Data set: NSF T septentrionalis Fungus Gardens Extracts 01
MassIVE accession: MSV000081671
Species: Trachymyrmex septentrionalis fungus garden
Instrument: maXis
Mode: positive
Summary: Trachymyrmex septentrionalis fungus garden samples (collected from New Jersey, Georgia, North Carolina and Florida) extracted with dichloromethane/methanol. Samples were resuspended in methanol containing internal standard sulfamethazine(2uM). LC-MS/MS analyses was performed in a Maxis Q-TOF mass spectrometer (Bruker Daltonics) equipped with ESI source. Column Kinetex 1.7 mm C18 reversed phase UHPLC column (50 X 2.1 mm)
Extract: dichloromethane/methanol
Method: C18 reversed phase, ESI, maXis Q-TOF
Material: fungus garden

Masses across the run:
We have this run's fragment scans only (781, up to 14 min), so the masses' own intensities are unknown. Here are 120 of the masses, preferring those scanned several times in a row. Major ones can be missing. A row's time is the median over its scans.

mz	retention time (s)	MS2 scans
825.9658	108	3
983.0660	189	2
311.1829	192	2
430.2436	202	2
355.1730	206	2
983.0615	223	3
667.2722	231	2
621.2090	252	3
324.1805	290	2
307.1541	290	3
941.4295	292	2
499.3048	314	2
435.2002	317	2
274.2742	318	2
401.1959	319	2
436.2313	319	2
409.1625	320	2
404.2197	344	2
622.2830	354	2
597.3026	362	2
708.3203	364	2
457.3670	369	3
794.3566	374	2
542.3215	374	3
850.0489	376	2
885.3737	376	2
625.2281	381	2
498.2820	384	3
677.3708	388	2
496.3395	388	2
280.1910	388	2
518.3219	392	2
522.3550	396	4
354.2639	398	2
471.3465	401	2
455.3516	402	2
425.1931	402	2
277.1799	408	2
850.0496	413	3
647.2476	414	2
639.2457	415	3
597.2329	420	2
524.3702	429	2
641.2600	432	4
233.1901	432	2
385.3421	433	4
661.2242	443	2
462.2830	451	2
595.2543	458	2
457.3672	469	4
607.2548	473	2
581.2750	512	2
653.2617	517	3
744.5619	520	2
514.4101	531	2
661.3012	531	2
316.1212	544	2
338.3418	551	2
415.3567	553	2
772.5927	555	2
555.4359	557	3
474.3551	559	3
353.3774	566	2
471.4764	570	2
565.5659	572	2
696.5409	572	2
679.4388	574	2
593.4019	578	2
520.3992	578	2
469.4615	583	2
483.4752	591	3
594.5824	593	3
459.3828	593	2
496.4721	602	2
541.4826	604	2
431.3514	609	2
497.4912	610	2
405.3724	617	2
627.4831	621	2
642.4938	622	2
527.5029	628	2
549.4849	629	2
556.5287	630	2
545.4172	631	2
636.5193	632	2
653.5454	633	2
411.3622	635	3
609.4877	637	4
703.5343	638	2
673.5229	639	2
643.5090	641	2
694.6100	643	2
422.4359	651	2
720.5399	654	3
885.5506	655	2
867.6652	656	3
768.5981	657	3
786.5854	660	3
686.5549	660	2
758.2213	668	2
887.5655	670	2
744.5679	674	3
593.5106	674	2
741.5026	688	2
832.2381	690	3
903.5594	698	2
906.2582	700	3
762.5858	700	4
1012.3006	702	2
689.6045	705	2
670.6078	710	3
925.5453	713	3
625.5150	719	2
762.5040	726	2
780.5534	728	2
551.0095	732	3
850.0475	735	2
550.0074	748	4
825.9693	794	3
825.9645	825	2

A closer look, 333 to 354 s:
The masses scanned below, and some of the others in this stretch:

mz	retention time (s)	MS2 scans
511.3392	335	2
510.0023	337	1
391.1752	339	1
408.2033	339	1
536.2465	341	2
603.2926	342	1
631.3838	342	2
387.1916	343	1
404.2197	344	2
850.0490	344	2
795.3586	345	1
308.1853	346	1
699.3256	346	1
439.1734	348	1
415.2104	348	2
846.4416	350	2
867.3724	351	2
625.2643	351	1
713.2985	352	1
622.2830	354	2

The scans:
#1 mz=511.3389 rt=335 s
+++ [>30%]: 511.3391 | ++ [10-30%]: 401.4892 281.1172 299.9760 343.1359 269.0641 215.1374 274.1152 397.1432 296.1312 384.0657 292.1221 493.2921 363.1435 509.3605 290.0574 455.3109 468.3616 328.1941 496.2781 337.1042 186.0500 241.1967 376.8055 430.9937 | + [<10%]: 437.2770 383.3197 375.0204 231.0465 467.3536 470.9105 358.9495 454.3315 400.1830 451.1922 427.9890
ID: Tentative composition C30H48NaO5+. A better scan would help confirm this. Much of the strong signal is not assigned to this ion.

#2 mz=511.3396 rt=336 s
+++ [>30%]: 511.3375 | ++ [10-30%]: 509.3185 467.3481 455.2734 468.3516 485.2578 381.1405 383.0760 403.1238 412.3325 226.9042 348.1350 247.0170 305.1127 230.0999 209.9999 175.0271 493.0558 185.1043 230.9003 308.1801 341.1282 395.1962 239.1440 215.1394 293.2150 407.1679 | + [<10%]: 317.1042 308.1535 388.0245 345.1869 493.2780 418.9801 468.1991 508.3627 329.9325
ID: Tentative composition C30H48NaO5+. Much of the strong signal is not assigned to this ion.

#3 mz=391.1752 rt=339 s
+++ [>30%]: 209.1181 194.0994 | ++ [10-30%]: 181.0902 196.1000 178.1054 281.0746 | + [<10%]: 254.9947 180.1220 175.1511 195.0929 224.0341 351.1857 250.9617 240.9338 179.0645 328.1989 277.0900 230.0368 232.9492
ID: C21H27O7+; most likely C21H26O7 as [M+H]+. No structure assigned. Much of the strong signal is not assigned to this ion.

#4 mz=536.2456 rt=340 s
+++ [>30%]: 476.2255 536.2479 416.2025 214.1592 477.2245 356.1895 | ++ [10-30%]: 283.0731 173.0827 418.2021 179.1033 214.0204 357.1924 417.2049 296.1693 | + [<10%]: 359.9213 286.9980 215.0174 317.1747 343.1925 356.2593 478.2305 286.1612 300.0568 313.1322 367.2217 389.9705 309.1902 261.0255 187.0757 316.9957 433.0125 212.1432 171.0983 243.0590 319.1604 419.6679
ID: Tentative composition C25H39NNaO10+. Estimated probability 0.60.
Annotated peaks:
536.2479: C25H39NNaO10+ (precursor)
476.2255: C23H35NNaO8+
416.2025: C21H31NNaO6+
356.2593: C23H34NO2+
356.1895: C14H30NO9+
317.1747: C19H25O4+
309.1902: C14H29O7+
296.1693: C12H26NO7+
286.1612: C12H25NNaO5+
215.0174: C8H7O7+
214.1592: C15H20N+
212.1432: C15H18N+
187.0757: C12H11O2+
179.1033: C9H16NaO2+
173.0827: C11H11NO+•
171.0983: C7H16NaO3+

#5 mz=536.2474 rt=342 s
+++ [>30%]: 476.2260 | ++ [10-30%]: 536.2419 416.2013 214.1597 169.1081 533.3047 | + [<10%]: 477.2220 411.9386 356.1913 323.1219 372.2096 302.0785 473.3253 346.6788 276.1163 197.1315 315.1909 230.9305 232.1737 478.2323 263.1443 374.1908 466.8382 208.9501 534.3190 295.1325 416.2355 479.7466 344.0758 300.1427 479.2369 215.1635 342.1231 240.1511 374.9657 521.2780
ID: Tentative composition C25H39NNaO10+. A better scan would help confirm this. Estimated probability 0.78.
Annotated peaks:
536.2419: C25H39NNaO10+ (precursor)
476.2260: C23H35NNaO8+
356.1913: C14H30NO9+
214.1597: C15H20N+
197.1315: C15H17+

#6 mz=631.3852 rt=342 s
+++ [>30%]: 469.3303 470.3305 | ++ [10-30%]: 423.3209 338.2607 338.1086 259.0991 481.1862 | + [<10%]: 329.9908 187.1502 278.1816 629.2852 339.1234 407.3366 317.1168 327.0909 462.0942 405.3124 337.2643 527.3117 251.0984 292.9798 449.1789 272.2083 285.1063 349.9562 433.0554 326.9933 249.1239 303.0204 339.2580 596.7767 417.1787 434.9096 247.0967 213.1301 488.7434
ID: Tentative composition C36H55O9+. A better scan would help confirm this. Estimated probability 0.87.
Annotated peaks:
469.3303: C30H45O4+
449.1789: C23H29O9+
407.3366: C22H47O6+
339.1234: C20H19O5+
338.2607: C24H34O+•
317.1168: C21H17O3+
247.0967: C14H15O4+

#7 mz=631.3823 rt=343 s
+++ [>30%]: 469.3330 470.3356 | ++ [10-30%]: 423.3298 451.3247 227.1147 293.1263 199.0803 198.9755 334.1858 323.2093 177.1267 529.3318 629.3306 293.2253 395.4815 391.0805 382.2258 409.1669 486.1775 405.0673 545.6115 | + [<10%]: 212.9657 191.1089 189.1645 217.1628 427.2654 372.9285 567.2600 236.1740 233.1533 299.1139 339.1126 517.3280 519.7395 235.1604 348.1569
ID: Tentative composition C36H55O9+.

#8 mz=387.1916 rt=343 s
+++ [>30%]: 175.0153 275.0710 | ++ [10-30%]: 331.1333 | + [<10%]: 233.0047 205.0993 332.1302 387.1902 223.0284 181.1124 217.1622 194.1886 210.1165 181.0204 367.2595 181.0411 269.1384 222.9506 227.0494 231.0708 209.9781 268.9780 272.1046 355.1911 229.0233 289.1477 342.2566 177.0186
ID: Tentative composition C21H27N2O5+.

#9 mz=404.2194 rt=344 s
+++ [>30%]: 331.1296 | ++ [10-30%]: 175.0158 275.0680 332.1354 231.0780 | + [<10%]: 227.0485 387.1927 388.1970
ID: Reads as metal adduct ion. Estimated probability 0.57.

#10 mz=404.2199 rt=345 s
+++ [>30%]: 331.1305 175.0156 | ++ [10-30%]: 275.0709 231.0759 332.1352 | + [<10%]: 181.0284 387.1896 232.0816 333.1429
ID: Reads as metal adduct ion. Estimated probability 0.57.

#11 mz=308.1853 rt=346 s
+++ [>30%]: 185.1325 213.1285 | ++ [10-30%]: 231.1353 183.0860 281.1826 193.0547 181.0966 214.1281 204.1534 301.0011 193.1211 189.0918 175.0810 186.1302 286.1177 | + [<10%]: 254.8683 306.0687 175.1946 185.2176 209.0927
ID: The ion is C17H26NO4+.

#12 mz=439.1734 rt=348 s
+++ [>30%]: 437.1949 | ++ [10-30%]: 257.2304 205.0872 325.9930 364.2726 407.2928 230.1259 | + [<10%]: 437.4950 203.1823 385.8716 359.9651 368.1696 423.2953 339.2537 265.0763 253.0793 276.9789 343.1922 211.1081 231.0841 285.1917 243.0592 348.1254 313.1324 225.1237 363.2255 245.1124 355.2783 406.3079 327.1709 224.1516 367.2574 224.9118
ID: Tentative composition C23H28NaO7+. This ion alone may not settle the call. Much of the strong signal is not assigned to this ion.

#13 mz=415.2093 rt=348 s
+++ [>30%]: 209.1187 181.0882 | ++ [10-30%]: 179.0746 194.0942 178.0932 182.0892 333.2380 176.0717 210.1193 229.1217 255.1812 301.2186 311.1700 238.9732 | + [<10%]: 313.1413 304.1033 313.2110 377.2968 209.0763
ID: Tentative composition C24H31O6+. A better scan would help confirm this. Much of the strong signal is not assigned to this ion.

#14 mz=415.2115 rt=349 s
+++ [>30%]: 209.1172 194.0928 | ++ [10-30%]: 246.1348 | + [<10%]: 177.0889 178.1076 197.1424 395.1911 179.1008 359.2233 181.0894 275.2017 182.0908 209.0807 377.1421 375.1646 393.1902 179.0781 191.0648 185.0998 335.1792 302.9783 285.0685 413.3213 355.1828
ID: C24H31O6+; most likely C24H30O6 as [M+H]+. No structure assigned. A better scan would help confirm this. Estimated probability 0.73.
Annotated peaks:
209.1172: C12H17O3+
209.0807: C11H13O4+
194.0928: C11H14O3+•

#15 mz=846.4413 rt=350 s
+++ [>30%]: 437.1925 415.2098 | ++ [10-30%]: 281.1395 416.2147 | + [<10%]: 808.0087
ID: Comes out with scan 14, and together they fit one molecule, C24H30O6, as [M+H]+ there and [2M+NH4]+ here. The ion is then C48H64NO12+.

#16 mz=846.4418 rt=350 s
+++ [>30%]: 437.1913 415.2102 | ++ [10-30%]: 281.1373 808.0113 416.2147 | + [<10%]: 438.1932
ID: Comes out with scan 14, and the two masses fit one molecule, C24H30O6, as [M+H]+ there and [2M+NH4]+ here. The ion is then C48H64NO12+.
Annotated peaks:
437.1913: C33H25O+
415.2102: C24H31O6+
281.1373: C15H21O5+

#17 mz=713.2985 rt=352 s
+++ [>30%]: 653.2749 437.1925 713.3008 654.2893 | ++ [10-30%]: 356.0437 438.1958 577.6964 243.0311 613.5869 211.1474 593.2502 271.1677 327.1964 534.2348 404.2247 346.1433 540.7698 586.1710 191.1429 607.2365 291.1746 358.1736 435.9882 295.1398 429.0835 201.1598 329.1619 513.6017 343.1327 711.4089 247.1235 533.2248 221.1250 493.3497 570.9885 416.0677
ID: Tentative composition C32H50NaO16+. A better scan would help confirm this.

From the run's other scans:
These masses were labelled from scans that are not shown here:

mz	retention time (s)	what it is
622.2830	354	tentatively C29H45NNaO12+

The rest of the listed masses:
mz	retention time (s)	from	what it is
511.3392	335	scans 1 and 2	tentatively C30H48NaO5+ (the spectrum may be mixed)
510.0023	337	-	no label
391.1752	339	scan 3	probably C21H26O7 [M+H]+ (the spectrum may be mixed)
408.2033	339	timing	probably [M+NH4]+ of the molecule that gives 391.1752 (C21H26O7)
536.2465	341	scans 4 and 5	tentatively C25H39NNaO10+
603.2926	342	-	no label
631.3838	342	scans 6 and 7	tentatively C36H55O9+
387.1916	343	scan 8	tentatively C21H27N2O5+
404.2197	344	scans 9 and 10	probably a metal adduct ion
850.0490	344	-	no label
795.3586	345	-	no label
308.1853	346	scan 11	probably C17H26NO4+
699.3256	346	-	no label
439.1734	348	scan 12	tentatively C23H28NaO7+ (the spectrum may be mixed)
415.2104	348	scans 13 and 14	probably C24H30O6 [M+H]+
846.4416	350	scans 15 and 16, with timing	probably [2M+NH4]+ of the molecule that gives 415.2104 (C24H30O6)
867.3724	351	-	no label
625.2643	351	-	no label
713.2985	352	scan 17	tentatively C32H50NaO16+

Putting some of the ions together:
- At 339 s, 2 masses probably come from one molecule, C21H26O7: 391.1752 [M+H]+ and 408.2033 [M+NH4]+.
- At 348 s, 2 masses probably come from one molecule, C24H30O6: 415.2104 [M+H]+ and 846.4416 [2M+NH4]+.